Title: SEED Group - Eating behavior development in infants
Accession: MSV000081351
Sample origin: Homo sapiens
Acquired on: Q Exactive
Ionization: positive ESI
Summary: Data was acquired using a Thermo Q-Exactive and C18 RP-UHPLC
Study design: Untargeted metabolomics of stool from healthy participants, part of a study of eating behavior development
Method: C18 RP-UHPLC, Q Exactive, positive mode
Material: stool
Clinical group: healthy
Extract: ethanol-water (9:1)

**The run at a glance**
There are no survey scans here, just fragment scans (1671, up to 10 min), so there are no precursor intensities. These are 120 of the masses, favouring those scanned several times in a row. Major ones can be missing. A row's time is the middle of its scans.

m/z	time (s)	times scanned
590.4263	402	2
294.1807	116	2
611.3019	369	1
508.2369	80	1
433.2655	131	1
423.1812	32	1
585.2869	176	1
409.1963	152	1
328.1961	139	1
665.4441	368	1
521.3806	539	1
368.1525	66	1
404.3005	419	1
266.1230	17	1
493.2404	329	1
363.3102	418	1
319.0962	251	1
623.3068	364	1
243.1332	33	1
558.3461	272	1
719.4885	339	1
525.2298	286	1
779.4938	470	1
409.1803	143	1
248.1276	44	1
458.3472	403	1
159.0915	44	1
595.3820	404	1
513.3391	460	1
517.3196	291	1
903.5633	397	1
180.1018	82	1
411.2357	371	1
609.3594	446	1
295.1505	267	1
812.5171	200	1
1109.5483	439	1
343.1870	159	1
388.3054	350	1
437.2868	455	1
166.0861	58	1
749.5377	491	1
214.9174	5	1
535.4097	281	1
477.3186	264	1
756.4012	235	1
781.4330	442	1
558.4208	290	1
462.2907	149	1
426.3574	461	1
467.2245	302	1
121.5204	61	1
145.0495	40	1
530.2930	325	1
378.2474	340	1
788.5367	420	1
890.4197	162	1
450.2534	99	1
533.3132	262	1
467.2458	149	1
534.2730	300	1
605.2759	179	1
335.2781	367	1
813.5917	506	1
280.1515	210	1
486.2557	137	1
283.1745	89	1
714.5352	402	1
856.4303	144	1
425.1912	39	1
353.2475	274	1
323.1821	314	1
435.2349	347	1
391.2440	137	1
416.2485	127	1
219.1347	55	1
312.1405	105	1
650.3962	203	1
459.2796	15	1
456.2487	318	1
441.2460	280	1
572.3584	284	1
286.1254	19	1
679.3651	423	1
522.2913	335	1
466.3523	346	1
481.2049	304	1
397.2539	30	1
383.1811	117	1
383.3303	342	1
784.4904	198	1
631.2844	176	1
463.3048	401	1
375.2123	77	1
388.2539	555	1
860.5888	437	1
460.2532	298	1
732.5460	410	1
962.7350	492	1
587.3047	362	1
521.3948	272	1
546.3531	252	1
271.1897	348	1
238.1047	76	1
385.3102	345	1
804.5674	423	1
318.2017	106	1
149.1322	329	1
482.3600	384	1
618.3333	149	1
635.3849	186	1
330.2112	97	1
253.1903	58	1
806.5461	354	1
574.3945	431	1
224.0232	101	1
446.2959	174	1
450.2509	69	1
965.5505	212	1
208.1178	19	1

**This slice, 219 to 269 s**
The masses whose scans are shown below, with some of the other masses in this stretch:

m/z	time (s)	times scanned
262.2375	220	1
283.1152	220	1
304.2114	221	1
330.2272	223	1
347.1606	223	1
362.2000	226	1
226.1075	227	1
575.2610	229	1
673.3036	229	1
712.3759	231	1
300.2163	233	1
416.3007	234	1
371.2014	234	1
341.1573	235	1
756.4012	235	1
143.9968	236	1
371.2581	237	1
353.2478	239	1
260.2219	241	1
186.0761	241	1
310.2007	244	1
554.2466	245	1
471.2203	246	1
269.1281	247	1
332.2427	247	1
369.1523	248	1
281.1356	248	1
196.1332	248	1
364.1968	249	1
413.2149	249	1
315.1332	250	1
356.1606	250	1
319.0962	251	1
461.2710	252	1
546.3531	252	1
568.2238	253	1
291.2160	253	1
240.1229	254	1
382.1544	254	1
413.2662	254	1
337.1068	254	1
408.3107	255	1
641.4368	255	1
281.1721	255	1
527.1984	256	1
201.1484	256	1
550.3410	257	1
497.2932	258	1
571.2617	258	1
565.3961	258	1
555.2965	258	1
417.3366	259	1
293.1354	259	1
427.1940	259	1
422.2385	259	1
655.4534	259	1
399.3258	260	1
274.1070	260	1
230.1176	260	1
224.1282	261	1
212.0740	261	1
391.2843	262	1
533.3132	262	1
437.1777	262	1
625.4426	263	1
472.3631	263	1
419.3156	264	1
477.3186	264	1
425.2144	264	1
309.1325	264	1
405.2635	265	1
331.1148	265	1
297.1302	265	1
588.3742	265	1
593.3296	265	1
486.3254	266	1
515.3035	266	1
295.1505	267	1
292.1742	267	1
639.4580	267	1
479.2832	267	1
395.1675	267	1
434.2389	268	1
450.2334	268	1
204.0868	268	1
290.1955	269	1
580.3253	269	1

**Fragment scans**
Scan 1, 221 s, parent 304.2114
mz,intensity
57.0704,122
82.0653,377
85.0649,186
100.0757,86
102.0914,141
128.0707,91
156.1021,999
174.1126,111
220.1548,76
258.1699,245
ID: Ion C15H30NO5+, likely [M+H]+ of C15H29NO5; structure open. (p = 0.90).
Annotated peaks:
- m/z 258.1699 C13H24NO4+ (loss of C2H6O)
- m/z 220.1548 C10H22NO4+ (loss of C5H8O)
- m/z 174.1126 C8H16NO3+ (loss of C7H14O2)
- m/z 156.1021 C8H14NO2+ (loss of C7H16O3)
- m/z 128.0707 C6H10NO2+ (loss of C9H20O3)
- m/z 102.0914 C5H12NO+
- m/z 100.0757 C5H10NO+
- m/z 85.0649 C5H9O+
- m/z 82.0653 C5H8N+
- m/z 57.0704 C4H9+

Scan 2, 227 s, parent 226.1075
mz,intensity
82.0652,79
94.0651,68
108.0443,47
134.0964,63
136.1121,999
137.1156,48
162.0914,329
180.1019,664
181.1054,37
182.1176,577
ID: Ion C11H16NO4+, likely [M+H]+ of C11H15NO4; structure open. (p = 0.98).
Annotated peaks:
- m/z 182.1176 C10H16NO2+ (loss of CO2)
- m/z 180.1019 C10H14NO2+ (loss of CH2O2)
- m/z 162.0914 C10H12NO+ (loss of CH2O2 + H2O)
- m/z 136.1121 C9H14N+ (loss of C2H2O4)
- m/z 134.0964 C9H12N+ (loss of C2H4O4)
- m/z 108.0443 C6H6NO+ (loss of C5H10O3)
- m/z 94.0651 C6H8N+ (loss of C5H8O4)
- m/z 82.0652 C5H8N+ (loss of C6H8O4)

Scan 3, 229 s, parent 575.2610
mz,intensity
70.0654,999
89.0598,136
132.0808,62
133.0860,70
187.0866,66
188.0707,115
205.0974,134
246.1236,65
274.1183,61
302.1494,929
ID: Ion formula C30H35N6O6+; adduct and structure open. (p = 0.98).
Annotated peaks:
- m/z 302.1494 C16H20N3O3+
- m/z 274.1183 C14H16N3O3+
- m/z 246.1236 C13H16N3O2+
- m/z 205.0974 C11H13N2O2+
- m/z 188.0707 C11H10NO2+
- m/z 187.0866 C11H11N2O+
- m/z 132.0808 C9H10N+
- m/z 70.0654 C4H8N+

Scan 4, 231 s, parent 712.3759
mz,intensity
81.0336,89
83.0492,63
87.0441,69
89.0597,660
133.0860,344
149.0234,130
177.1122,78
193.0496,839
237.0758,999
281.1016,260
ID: Ion C32H58NO16+, likely [M+NH4]+ of C32H54O16; structure open. (p = 0.96). Likely class: Benzene and substituted derivatives.
Structure candidates for C32H54O16 [M+NH4]+, most likely first:
- O=C(OCCOCCOCCOCCOCCOCCO)c1ccccc1C(=O)OCCOCCOCCOCCOCCOCCO (in silico): 0.09
- O=C(OCCOCCOCCOCCOCCOCCO)c1ccc(C(=O)OCCOCCOCCOCCOCCOCCO)cc1 (in silico): 0.03
- not listed: 0.88
Annotated peaks:
- m/z 281.1016 C14H17O6+
- m/z 237.0758 C12H13O5+
- m/z 193.0496 C10H9O4+
- m/z 177.1122 C8H17O4+
- m/z 149.0234 C8H5O3+
- m/z 89.0597 C4H9O2+
- m/z 87.0441 C4H7O2+
- m/z 83.0492 C5H7O+
- m/z 81.0336 C5H5O+

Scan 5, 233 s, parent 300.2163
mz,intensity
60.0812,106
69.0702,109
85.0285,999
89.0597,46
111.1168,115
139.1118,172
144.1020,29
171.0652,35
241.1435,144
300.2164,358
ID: [M+H]+ of CAR 9:1, C16H29NO4 (rule-based lipid annotation).
Annotated peaks:
- m/z 300.2164 C16H30NO4+ precursor
- m/z 241.1435 C13H21O4+ (loss of C3H9N)
- m/z 139.1118 C9H15O+ (loss of C7H15NO3)
- m/z 111.1168 C8H15+ (loss of C8H15NO4)
- m/z 85.0285 C4H5O2+
- m/z 69.0702 C5H9+
- m/z 60.0812 C3H10N+

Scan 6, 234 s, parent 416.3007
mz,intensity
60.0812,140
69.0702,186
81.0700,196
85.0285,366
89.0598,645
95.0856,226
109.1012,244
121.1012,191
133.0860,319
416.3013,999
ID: [M+H]+ of CAR 15:1;O2, C22H41NO6 (rule-based lipid annotation). Only the carbons, unsaturation and extra oxygens of the chain are known.
Annotated peaks:
- m/z 416.3013 C22H42NO6+ precursor
- m/z 121.1012 C9H13+
- m/z 109.1012 C8H13+
- m/z 95.0856 C7H11+
- m/z 85.0285 C4H5O2+
- m/z 81.0700 C6H9+
- m/z 69.0702 C5H9+
- m/z 60.0812 C3H10N+

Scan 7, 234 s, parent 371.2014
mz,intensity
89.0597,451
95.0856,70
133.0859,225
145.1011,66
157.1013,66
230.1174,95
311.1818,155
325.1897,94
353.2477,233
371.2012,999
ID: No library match. No formula scored well. Losses from the precursor: C2H4O2 to 311.1818. Low-mass fragments fit 157.1013 C12H13+, 145.1011 C11H13+, 95.0856 C7H11+, 89.0597 C4H9O2+. Possible markers: 89.0597 (polyethylene glycol unit).

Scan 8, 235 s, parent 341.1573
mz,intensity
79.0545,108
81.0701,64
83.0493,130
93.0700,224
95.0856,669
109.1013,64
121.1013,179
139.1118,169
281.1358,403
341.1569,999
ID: Ion C15H26NaO7+, likely [M+Na]+ of C15H26O7; structure open. (p = 0.98).
Annotated peaks:
- m/z 341.1569 C15H26NaO7+ precursor
- m/z 281.1358 C13H22NaO5+ (loss of C2H4O2)
- m/z 139.1118 C9H15O+
- m/z 121.1013 C9H13+
- m/z 109.1013 C8H13+
- m/z 95.0856 C7H11+
- m/z 93.0700 C7H9+
- m/z 83.0493 C5H7O+
- m/z 81.0701 C6H9+
- m/z 79.0545 C6H7+

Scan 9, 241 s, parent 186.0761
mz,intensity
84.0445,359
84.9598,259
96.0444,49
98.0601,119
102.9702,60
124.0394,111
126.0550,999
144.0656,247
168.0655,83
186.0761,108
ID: Ion formula C8H12NO4+; adduct and structure open. (p = 1.00).
Structure candidates, most likely first:
- CC(=O)NC1C2OCC(O2)C(O)C1O as [M+H-H2O]+: 0.06
- N-acetylglucosamine, CC(=O)NC1C(O)OC(CO)C(O)C1O as [M+H-2H2O]+: 0.05
- CC(=O)NC1=CC(O)C(CO)OC1O as [M+H-H2O]+: 0.03
- not listed: 0.86
Annotated peaks:
- m/z 186.0761 C8H12NO4+ precursor
- m/z 168.0655 C8H10NO3+ (loss of H2O)
- m/z 144.0656 C6H10NO3+ (loss of C2H2O)
- m/z 126.0550 C6H8NO2+ (loss of C2H4O2)
- m/z 124.0394 C6H6NO2+ (loss of C2H6O2)
- m/z 98.0601 C5H8NO+ (loss of C3H4O3)
- m/z 96.0444 C5H6NO+ (loss of C3H6O3)
- m/z 84.0445 C4H6NO+ (loss of C4H6O3)

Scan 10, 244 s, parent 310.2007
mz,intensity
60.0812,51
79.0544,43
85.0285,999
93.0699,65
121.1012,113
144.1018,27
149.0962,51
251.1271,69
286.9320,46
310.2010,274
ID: CAR 10:3, C17H27NO4, [M+H]+; acylcarnitine by its class-specific fragments.
Annotated peaks:
- m/z 310.2010 C17H28NO4+ precursor
- m/z 251.1271 C14H19O4+ (loss of C3H9N)
- m/z 149.0962 C10H13O+ (loss of C7H15NO3)
- m/z 121.1012 C9H13+ (loss of C8H15NO4)
- m/z 93.0699 C7H9+
- m/z 85.0285 C4H5O2+
- m/z 79.0544 C6H7+
- m/z 60.0812 C3H10N+

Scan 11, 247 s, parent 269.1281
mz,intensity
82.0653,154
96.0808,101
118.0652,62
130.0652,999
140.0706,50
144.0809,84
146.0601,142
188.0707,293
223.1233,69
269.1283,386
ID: Precursor ion composition C16H17N2O2+; no structure assigned.
Annotated peaks:
- m/z 269.1283 C16H17N2O2+ precursor
- m/z 223.1233 C15H15N2+ (loss of CH2O2)
- m/z 188.0707 C11H10NO2+ (loss of C5H7N)
- m/z 146.0601 C9H8NO+ (loss of C7H9NO)
- m/z 144.0809 C10H10N+ (loss of C6H7NO2)
- m/z 140.0706 C7H10NO2+ (loss of C9H7N)
- m/z 130.0652 C9H8N+ (loss of C7H9NO2)
- m/z 118.0652 C8H8N+ (loss of C8H9NO2)
- m/z 96.0808 C6H10N+ (loss of C10H7NO2)
- m/z 82.0653 C5H8N+ (loss of C11H9NO2)

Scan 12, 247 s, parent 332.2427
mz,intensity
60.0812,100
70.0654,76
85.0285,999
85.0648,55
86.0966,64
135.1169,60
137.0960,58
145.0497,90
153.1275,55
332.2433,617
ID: CAR 10:0;O, C17H33NO5, [M+H]+; acylcarnitine by its class-specific fragments.
Annotated peaks:
- m/z 332.2433 C17H34NO5+ precursor
- m/z 153.1275 C10H17O+ (loss of C7H17NO4)
- m/z 145.0497 C6H9O4+ (loss of C11H25NO)
- m/z 137.0960 C9H13O+
- m/z 135.1169 C10H15+
- m/z 86.0966 C5H12N+
- m/z 85.0648 C5H9O+
- m/z 85.0285 C4H5O2+
- m/z 70.0654 C4H8N+
- m/z 60.0812 C3H10N+

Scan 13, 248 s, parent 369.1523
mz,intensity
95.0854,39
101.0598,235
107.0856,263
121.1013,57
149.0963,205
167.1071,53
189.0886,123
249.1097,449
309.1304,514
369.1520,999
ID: Ion C16H26NaO8+, likely [M+Na]+ of C16H26O8; structure open. (p = 0.96).
Annotated peaks:
- m/z 369.1520 C16H26NaO8+ precursor
- m/z 309.1304 C14H22NaO6+ (loss of C2H4O2)
- m/z 249.1097 C12H18NaO4+ (loss of C4H8O4)
- m/z 189.0886 C10H14NaO2+ (loss of C6H12O6)
- m/z 167.1071 C10H15O2+
- m/z 149.0963 C10H13O+
- m/z 121.1013 C9H13+
- m/z 107.0856 C8H11+
- m/z 101.0598 C5H9O2+
- m/z 95.0854 C7H11+

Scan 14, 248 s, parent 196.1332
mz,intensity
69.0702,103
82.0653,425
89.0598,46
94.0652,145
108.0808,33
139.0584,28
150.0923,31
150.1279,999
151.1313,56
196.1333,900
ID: Ion formula C11H18NO2+; adduct and structure open. (p = 0.99).
Annotated peaks:
- m/z 196.1333 C11H18NO2+ precursor
- m/z 150.1279 C10H16N+ (loss of CH2O2)
- m/z 94.0652 C6H8N+ (loss of C5H10O2)
- m/z 82.0653 C5H8N+ (loss of C6H10O2)
- m/z 69.0702 C5H9+ (loss of C6H9NO2)

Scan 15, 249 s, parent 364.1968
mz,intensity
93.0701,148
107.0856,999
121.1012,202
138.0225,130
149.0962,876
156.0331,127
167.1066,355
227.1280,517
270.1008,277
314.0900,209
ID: Appears at about the same time as scan 13, and together they fit one molecule, C16H26O8, as [M+Na]+ there and [M+NH4]+ here. So this ion is probably C16H30NO8+.
Annotated peaks:
- m/z 227.1280 C12H19O4+ (loss of C4H11NO4)
- m/z 167.1066 C10H15O2+ (loss of C6H15NO6)
- m/z 149.0962 C10H13O+
- m/z 121.1012 C9H13+
- m/z 107.0856 C8H11+
- m/z 93.0701 C7H9+

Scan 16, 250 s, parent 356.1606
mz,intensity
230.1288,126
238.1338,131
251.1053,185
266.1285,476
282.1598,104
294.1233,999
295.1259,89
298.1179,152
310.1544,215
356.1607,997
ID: Ion C19H22N3O4+, likely [M+H]+ of C19H21N3O4; structure open. (p = 0.83).
Annotated peaks:
- m/z 356.1607 C19H22N3O4+ precursor
- m/z 310.1544 C18H20N3O2+ (loss of CH2O2)
- m/z 298.1179 C16H16N3O3+ (loss of C3H6O)
- m/z 294.1233 C17H16N3O2+ (loss of C2H6O2)
- m/z 282.1598 C17H20N3O+ (loss of C2H2O3)
- m/z 266.1285 C16H16N3O+ (loss of C3H6O3)
- m/z 251.1053 C15H13N3O+•
- m/z 238.1338 C15H16N3+ (loss of C4H6O4)
- m/z 230.1288 C13H16N3O+ (loss of C6H6O3)

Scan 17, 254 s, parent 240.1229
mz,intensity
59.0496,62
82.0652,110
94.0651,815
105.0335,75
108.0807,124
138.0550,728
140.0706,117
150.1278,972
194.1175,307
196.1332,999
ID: Ion C12H18NO4+, likely [M+H]+ of C12H17NO4; structure open. (p = 0.76).
Annotated peaks:
- m/z 196.1332 C11H18NO2+ (loss of CO2)
- m/z 194.1175 C11H16NO2+ (loss of CH2O2)
- m/z 150.1278 C10H16N+ (loss of C2H2O4)
- m/z 140.0706 C7H10NO2+ (loss of C5H8O2)
- m/z 138.0550 C7H8NO2+ (loss of C5H10O2)
- m/z 108.0807 C7H10N+ (loss of C5H8O4)
- m/z 105.0335 C7H5O+ (loss of C5H13NO3)
- m/z 94.0651 C6H8N+ (loss of C6H10O4)
- m/z 82.0652 C5H8N+ (loss of C7H10O4)
- m/z 59.0496 C3H7O+ (loss of C9H11NO3)

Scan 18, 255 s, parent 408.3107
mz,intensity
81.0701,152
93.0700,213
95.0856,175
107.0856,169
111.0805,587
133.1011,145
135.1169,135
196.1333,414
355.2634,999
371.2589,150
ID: Ion formula C24H42NO4+; adduct and structure open. (p = 1.00). Likely class: Steroids and steroid derivatives.
Annotated peaks:
- m/z 355.2634 C24H35O2+ (loss of 2 H2O + NH3)
- m/z 196.1333 C11H18NO2+
- m/z 135.1169 C10H15+
- m/z 111.0805 C7H11O+
- m/z 107.0856 C8H11+
- m/z 95.0856 C7H11+
- m/z 93.0700 C7H9+
- m/z 81.0701 C6H9+

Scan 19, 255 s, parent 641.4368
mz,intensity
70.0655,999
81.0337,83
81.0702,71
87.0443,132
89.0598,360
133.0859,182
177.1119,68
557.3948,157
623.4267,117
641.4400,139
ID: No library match. Tentative formulas, best first: C34H61N2O9+, score 0.74. The first would be C34H60N2O9 as [M+H]+. Assuming C34H61N2O9+: fragment formulas: 623.4267 C34H59N2O8+, 557.3948 C33H53N2O5+, 87.0443 C4H7O2+, 81.0702 C6H9+, 81.0337 C5H5O+, 70.0655 C4H8N+. Losses from the precursor: H2O to 623.4267.

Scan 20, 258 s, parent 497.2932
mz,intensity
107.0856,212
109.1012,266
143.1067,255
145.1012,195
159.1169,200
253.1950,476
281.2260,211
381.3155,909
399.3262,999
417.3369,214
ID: Ion formula C27H45O6S+; adduct and structure open. (p = 1.00). Likely class: Steroids and steroid derivatives.
Annotated peaks:
- m/z 417.3369 C27H45O3+ (loss of SO3)
- m/z 399.3262 C27H43O2+ (loss of H2O4S)
- m/z 281.2260 C21H29+
- m/z 253.1950 C19H25+
- m/z 159.1169 C12H15+
- m/z 145.1012 C11H13+
- m/z 143.1067 C8H15O2+
- m/z 109.1012 C8H13+
- m/z 107.0856 C8H11+

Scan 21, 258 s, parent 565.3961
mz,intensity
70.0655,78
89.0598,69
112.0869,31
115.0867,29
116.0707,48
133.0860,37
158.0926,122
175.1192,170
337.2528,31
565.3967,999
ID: [M+H]+ of Arg-CA (C30H52N4O6); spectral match. CC(CCC(=O)NC(CCCN=C(N)N)C(=O)O)C1CCC2C3C(O)CC4CC(O)CCC4(C)C3CC(O)C12C.
Annotated peaks:
- m/z 565.3967 C30H53N4O6+ precursor
- m/z 175.1192 C6H15N4O2+ from *NC(CCCN=C(N)N)C(=O)O
- m/z 158.0926 C6H12N3O2+ from *C(CCCN=C(N)N)C(=O)O
- m/z 116.0707 C5H10NO2+
- m/z 115.0867 C5H11N2O+
- m/z 112.0869 C5H10N3+
- m/z 70.0655 C4H8N+

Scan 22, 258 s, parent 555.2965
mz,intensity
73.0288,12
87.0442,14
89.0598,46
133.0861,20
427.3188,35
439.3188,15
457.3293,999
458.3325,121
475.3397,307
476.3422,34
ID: Ion C27H48NaO8S+, likely [M+Na]+ of C27H48O8S; structure open. (p = 0.93). Likely class: Steroids and steroid derivatives.
Annotated peaks:
- m/z 475.3397 C27H48NaO5+ (loss of SO3)
- m/z 457.3293 C27H46NaO4+ (loss of H2O4S)

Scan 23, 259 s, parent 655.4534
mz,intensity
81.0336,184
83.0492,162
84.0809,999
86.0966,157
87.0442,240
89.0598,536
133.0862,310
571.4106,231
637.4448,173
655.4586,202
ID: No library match. Tentative formulas, best first: C35H63N2O9+, score 0.57. The first would be C35H62N2O9 as [M+H]+. Assuming C35H63N2O9+: assigned product ions: 637.4448 C35H61N2O8+, 571.4106 C34H55N2O5+, 87.0442 C4H7O2+, 86.0966 C5H12N+, 84.0809 C5H10N+, 83.0492 C5H7O+, 81.0336 C5H5O+. Losses from the precursor: H2O to 637.4448.

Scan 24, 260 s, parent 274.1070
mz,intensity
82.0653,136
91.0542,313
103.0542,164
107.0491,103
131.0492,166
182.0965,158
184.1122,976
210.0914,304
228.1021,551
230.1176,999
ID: Ion C15H16NO4+, likely [M+H]+ of C15H15NO4; structure open. (p = 0.99).
Structure candidates for C15H15NO4 [M+H]+, most likely first:
- Cc1ccc(C(=O)O)n1C(Cc1ccccc1)C(=O)O (in silico): 0.09
- 3,4-dimethyl-4-phenyl-1H-pyridine-2,6-dicarboxylic acid, CC1=C(C(=O)O)NC(C(=O)O)=CC1(C)c1ccccc1: 0.03
- CC1=C(C(=O)O)C(c2ccccc2)C(C)C(C(=O)O)=N1: 0.03
- not listed: 0.85
Annotated peaks:
- m/z 230.1176 C14H16NO2+ (loss of CO2)
- m/z 228.1021 C14H14NO2+ (loss of CH2O2)
- m/z 210.0914 C14H12NO+ (loss of CH2O2 + H2O)
- m/z 184.1122 C13H14N+ (loss of C2H2O4)
- m/z 182.0965 C13H12N+ (loss of C2H4O4)
- m/z 131.0492 C9H7O+ (loss of C6H9NO3)
- m/z 107.0491 C7H7O+ (loss of C8H9NO3)
- m/z 103.0542 C8H7+ (loss of C7H9NO4)
- m/z 91.0542 C7H7+ (loss of C8H9NO4)
- m/z 82.0653 C5H8N+ (loss of C10H8O4)

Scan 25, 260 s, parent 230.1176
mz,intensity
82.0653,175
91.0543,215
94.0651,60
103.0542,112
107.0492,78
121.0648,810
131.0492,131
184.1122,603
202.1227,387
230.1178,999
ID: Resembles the [M+H]+ spectrum of 3-phenyl-2-pyrrolylpropanoic acid (O=C(O)C(Cc1ccccc1)n1cccc1, m/z 216.1019); the precursor differs by +CH2. Formula C14H15NO2, [M+H]+. The link is tentative.
Annotated peaks:
- m/z 230.1178 C14H16NO2+ precursor
- m/z 202.1227 C13H16NO+ (loss of CO)
- m/z 184.1122 C13H14N+ (loss of CH2O2)
- m/z 131.0492 C9H7O+ (loss of C5H9NO)
- m/z 121.0648 C8H9O+ (loss of C6H7NO)
- m/z 107.0492 C7H7O+ (loss of C7H9NO)
- m/z 103.0542 C8H7+ (loss of C6H9NO2)
- m/z 94.0651 C6H8N+ (loss of C8H8O2)
- m/z 91.0543 C7H7+ (loss of C7H9NO2)
- m/z 82.0653 C5H8N+ (loss of C9H8O2)

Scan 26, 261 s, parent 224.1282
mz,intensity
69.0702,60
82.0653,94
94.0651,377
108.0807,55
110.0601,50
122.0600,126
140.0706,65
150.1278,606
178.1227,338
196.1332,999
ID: Ion formula C12H18NO3+; adduct and structure open. (p = 1.00). Likely class: Carboxylic acids and derivatives.
Annotated peaks:
- m/z 196.1332 C11H18NO2+ (loss of CO)
- m/z 178.1227 C11H16NO+ (loss of CH2O2)
- m/z 150.1278 C10H16N+ (loss of C2H2O3)
- m/z 140.0706 C7H10NO2+ (loss of C5H8O)
- m/z 122.0600 C7H8NO+ (loss of C5H10O2)
- m/z 110.0601 C6H8NO+ (loss of C6H10O2)
- m/z 108.0807 C7H10N+ (loss of C5H8O3)
- m/z 94.0651 C6H8N+ (loss of C6H10O3)
- m/z 82.0653 C5H8N+ (loss of C7H10O3)
- m/z 69.0702 C5H9+ (loss of C7H9NO3)

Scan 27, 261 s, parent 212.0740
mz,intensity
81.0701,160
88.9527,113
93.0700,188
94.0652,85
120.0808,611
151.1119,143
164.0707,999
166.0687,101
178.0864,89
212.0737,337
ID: Ion formula C10H14NO2S+; adduct and structure open. (p = 0.98).
Annotated peaks:
- m/z 212.0737 C10H14NO2S+ precursor
- m/z 178.0864 C10H12NO2+ (loss of H2S)
- m/z 166.0687 C9H12NS+ (loss of CH2O2)
- m/z 164.0707 C9H10NO2+ (loss of CH4S)
- m/z 120.0808 C8H10N+ (loss of C2H4O2S)
- m/z 94.0652 C6H8N+ (loss of C4H6O2S)
- m/z 93.0700 C7H9+ (loss of C3H5NO2S)
- m/z 81.0701 C6H9+ (loss of C4H5NO2S)

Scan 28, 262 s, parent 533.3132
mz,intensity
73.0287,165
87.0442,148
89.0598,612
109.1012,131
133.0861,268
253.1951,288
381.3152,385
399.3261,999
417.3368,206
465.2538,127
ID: Appears at about the same time as scan 22, and the two masses fit one molecule, C27H48O8S, as [M+Na]+ there and [M+H]+ here. That would make the ion C27H49O8S+.
Annotated peaks:
- m/z 465.2538 C22H41O8S+ (loss of C5H8)
- m/z 253.1951 C19H25+
- m/z 109.1012 C8H13+
- m/z 87.0442 C4H7O2+
- m/z 73.0287 C3H5O2+

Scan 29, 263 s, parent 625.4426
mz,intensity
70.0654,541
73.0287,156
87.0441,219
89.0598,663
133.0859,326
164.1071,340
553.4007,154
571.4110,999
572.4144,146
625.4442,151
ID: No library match. Tentative formulas, best first: C34H61N2O8+, score 0.72. The first would be C34H60N2O8 as [M+H]+. Assuming C34H61N2O8+: assigned product ions: 571.4110 C34H55N2O5+, 553.4007 C34H53N2O4+, 164.1071 C10H14NO+, 87.0441 C4H7O2+, 73.0287 C3H5O2+, 70.0654 C4H8N+. Losses from the precursor: 3 H2O to 571.4110.

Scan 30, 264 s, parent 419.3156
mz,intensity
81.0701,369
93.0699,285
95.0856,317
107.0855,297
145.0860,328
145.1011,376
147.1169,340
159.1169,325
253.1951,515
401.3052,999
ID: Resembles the [M+H-H2O]+ spectrum of Deoxycholic acid (CC(CCC(=O)O)C1CCC2C3CCC4CC(O)CCC4(C)C3CC(O)C12C, m/z 375.2894); the precursor differs by +C2H4O. That gives C26H43O4+. The link is tentative.
Annotated peaks:
- m/z 401.3052 C26H41O3+ (loss of H2O)
- m/z 159.1169 C12H15+
- m/z 147.1169 C11H15+
- m/z 145.1011 C11H13+
- m/z 107.0855 C8H11+
- m/z 95.0856 C7H11+
- m/z 93.0699 C7H9+
- m/z 81.0701 C6H9+

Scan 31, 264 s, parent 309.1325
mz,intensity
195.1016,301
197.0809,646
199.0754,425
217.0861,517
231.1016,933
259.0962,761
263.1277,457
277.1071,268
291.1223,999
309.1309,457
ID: Ion C16H21O6+; neutral C16H20O6, RDBE 7; structure open.
Annotated peaks:
- m/z 309.1309 C16H21O6+ precursor
- m/z 291.1223 C16H19O5+ (loss of H2O)
- m/z 277.1071 C15H17O5+ (loss of CH4O)
- m/z 263.1277 C15H19O4+ (loss of CH2O2)
- m/z 259.0962 C15H15O4+
- m/z 231.1016 C14H15O3+ (loss of C2H6O3)
- m/z 217.0861 C13H13O3+ (loss of C3H8O3)
- m/z 199.0754 C13H11O2+
- m/z 197.0809 C10H13O4+ (loss of C6H8O2)
- m/z 195.1016 C11H15O3+ (loss of C5H6O3)

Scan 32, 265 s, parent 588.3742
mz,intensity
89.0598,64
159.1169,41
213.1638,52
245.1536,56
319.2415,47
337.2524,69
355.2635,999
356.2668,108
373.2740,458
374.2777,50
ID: Ion C30H54NO10+, likely [M+NH4]+ of C30H50O10; structure open. Some main peaks are unassigned, so the spectrum may be mixed.

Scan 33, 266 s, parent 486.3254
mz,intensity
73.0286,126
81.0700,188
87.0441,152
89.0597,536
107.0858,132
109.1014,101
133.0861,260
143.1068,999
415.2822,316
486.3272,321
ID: Ion C22H48NO10+, likely [M+NH4]+ of C22H44O10; structure open. (p = 0.94).
Structure candidates for C22H44O10 [M+NH4]+, most likely first:
- CCCCCC(=O)OCCOCCOCCOCCOCCOCCOCCOCCO: 0.53
- not listed: 0.47
Annotated peaks:
- m/z 486.3272 C22H48NO10+ precursor
- m/z 143.1068 C8H15O2+
- m/z 109.1014 C8H13+
- m/z 107.0858 C8H11+
- m/z 89.0597 C4H9O2+
- m/z 87.0441 C4H7O2+
- m/z 81.0700 C6H9+
- m/z 73.0286 C3H5O2+

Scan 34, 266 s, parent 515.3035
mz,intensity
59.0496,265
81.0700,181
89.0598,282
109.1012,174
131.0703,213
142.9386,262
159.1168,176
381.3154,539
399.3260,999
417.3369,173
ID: Ion formula C27H47O7S+; adduct and structure open. (p = 1.00). Likely class: Steroids and steroid derivatives.
Annotated peaks:
- m/z 417.3369 C27H45O3+ (loss of H2O4S)
- m/z 159.1168 C12H15+
- m/z 131.0703 C6H11O3+
- m/z 109.1012 C8H13+
- m/z 81.0700 C6H9+
- m/z 59.0496 C3H7O+

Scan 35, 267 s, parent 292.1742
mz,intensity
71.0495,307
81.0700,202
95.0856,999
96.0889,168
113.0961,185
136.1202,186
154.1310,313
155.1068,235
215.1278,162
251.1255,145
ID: Best ion formula, uncertain: C13H26NO6+. Another ion of the same compound would help confirm this. (p = 0.62).
Annotated peaks:
- m/z 215.1278 C11H19O4+ (loss of C2H7NO2)
- m/z 155.1068 C9H15O2+ (loss of C4H11NO4)
- m/z 113.0961 C7H13O+ (loss of C6H13NO5)
- m/z 95.0856 C7H11+ (loss of C6H15NO6)
- m/z 81.0700 C6H9+
- m/z 71.0495 C4H7O+

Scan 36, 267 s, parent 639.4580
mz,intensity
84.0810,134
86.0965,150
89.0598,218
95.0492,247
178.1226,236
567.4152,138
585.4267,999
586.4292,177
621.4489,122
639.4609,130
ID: Best ion formula, uncertain: C35H63N2O8+. (p = 0.57).
Annotated peaks:
- m/z 639.4609 C35H63N2O8+ precursor
- m/z 621.4489 C35H61N2O7+ (loss of H2O)
- m/z 585.4267 C35H57N2O5+ (loss of 3 H2O)
- m/z 567.4152 C35H55N2O4+
- m/z 178.1226 C11H16NO+
- m/z 95.0492 C6H7O+
- m/z 86.0965 C5H12N+
- m/z 84.0810 C5H10N+

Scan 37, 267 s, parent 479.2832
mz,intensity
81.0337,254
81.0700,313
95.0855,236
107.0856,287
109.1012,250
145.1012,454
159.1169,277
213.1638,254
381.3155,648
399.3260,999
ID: Ion C27H43O5S+, likely [M+H-2H2O]+ of C27H46O7S; structure open. (p = 0.80). Likely class: Steroids and steroid derivatives.
Annotated peaks:
- m/z 399.3260 C27H43O2+ (loss of SO3)
- m/z 381.3155 C27H41O+ (loss of H2O4S)
- m/z 213.1638 C16H21+
- m/z 159.1169 C12H15+
- m/z 145.1012 C11H13+
- m/z 109.1012 C8H13+
- m/z 107.0856 C8H11+
- m/z 95.0855 C7H11+
- m/z 81.0700 C6H9+
- m/z 81.0337 C5H5O+

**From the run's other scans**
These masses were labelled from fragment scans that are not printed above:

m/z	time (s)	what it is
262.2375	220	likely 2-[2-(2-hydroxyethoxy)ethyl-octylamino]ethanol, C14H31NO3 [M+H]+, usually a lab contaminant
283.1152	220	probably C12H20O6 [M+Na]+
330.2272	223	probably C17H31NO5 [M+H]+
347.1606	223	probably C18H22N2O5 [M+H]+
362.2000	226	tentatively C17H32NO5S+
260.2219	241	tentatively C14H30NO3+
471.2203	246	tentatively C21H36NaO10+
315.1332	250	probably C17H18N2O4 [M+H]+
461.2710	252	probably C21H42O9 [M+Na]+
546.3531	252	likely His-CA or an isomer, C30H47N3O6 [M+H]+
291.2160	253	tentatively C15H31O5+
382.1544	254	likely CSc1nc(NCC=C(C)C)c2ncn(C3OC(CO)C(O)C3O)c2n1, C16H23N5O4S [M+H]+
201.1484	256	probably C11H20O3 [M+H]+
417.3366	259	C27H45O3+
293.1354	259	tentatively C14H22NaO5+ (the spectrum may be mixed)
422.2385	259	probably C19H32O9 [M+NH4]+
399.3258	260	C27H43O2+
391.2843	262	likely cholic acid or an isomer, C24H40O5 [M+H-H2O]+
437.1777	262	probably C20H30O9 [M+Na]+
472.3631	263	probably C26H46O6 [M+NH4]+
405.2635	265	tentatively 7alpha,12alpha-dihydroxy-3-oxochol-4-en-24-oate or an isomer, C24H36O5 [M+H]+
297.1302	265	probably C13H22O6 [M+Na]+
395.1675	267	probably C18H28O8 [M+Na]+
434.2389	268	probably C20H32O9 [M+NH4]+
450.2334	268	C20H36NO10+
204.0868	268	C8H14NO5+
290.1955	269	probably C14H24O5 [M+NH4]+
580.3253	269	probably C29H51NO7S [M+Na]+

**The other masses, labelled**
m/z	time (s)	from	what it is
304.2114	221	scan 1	probably C15H29NO5 [M+H]+
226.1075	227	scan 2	probably C11H15NO4 [M+H]+
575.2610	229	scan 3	C30H35N6O6+
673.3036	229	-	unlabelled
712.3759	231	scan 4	probably C32H54O16 [M+NH4]+
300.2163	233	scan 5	CAR 9:1, C16H29NO4 [M+H]+
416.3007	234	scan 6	CAR 15:1;O2, C22H41NO6 [M+H]+
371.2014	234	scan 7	unlabelled
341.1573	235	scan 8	probably C15H26O7 [M+Na]+
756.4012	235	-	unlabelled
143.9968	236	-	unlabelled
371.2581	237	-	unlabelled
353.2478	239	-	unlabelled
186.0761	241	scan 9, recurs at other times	C8H12NO4+ (perhaps background, or a peak's tail)
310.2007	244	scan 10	CAR 10:3, C17H27NO4 [M+H]+
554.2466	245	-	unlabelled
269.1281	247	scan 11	C16H17N2O2+
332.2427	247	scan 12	CAR 10:0;O, C17H33NO5 [M+H]+
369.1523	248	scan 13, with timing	probably [M+Na]+ of the molecule that gives 364.1968 (C16H26O8)
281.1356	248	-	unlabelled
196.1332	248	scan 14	C11H18NO2+
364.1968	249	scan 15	probably C16H26O8 [M+NH4]+
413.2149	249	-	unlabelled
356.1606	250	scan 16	probably C19H21N3O4 [M+H]+
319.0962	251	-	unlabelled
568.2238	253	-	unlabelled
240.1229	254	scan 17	probably C12H17NO4 [M+H]+
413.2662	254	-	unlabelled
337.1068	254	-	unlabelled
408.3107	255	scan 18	C24H42NO4+
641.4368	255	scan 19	unlabelled
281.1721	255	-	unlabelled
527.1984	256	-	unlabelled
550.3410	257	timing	probably [M+NH4]+ of the molecule that gives 555.2965 (C27H48O8S)
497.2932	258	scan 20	C27H45O6S+
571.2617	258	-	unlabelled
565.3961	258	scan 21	putatively Arg-CA, C30H52N4O6 [M+H]+
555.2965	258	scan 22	probably C27H48O8S [M+Na]+
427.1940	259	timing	probably [M+Na]+ of the molecule that gives 422.2385 (C19H32O9)
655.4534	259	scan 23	unlabelled
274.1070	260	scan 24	probably C15H15NO4 [M+H]+
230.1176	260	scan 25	probably C14H15NO2 [M+H]+
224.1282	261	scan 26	C12H18NO3+
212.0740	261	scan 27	C10H14NO2S+
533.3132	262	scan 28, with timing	probably [M+H]+ of the molecule that gives 555.2965 (C27H48O8S)
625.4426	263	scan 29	unlabelled
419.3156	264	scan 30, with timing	probably [M+H-2H2O]+ of the molecule that gives 472.3631 (C26H46O6)
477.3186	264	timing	probably [M+Na]+ of the molecule that gives 472.3631 (C26H46O6)
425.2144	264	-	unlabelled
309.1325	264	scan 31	C16H21O6+
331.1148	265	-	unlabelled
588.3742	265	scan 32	probably C30H50O10 [M+NH4]+ (the spectrum may be mixed)
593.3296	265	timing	probably [M+Na]+ of the molecule that gives 588.3742 (C30H50O10)
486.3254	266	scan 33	probably C22H44O10 [M+NH4]+
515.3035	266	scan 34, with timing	probably [M+H]+ of the molecule that gives 479.2832 (C27H46O7S)
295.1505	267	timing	probably [M+Na]+ of the molecule that gives 290.1955 (C14H24O5)
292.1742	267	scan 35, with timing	probably [M+NH4]+ of the molecule that gives 297.1302 (C13H22O6)
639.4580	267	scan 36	tentatively C35H63N2O8+
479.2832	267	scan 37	probably C27H46O7S [M+H-2H2O]+

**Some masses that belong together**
- At 249 s, 2 masses probably come from one molecule, C16H26O8: 364.1968 [M+NH4]+ and 369.1523 [M+Na]+.
- At 258 s, 3 masses probably come from one molecule, C27H48O8S: 555.2965 [M+Na]+, 533.3132 [M+H]+ and 550.3410 [M+NH4]+.
- At 259 s, 2 masses probably come from one molecule, C19H32O9: 422.2385 [M+NH4]+ and 427.1940 [M+Na]+.
- At 263 s, 3 masses probably come from one molecule, C26H46O6: 472.3631 [M+NH4]+, 477.3186 [M+Na]+ and 419.3156 [M+H-2H2O]+.
- At 265 s, 2 masses probably come from one molecule, C13H22O6: 297.1302 [M+Na]+ and 292.1742 [M+NH4]+.
- At 265 s, 2 masses probably come from one molecule, C30H50O10: 588.3742 [M+NH4]+ and 593.3296 [M+Na]+.
- At 267 s, 2 masses probably come from one molecule, C27H46O7S: 479.2832 [M+H-2H2O]+ and 515.3035 [M+H]+.
- At 269 s, 2 masses probably come from one molecule, C14H24O5: 290.1955 [M+NH4]+ and 295.1505 [M+Na]+.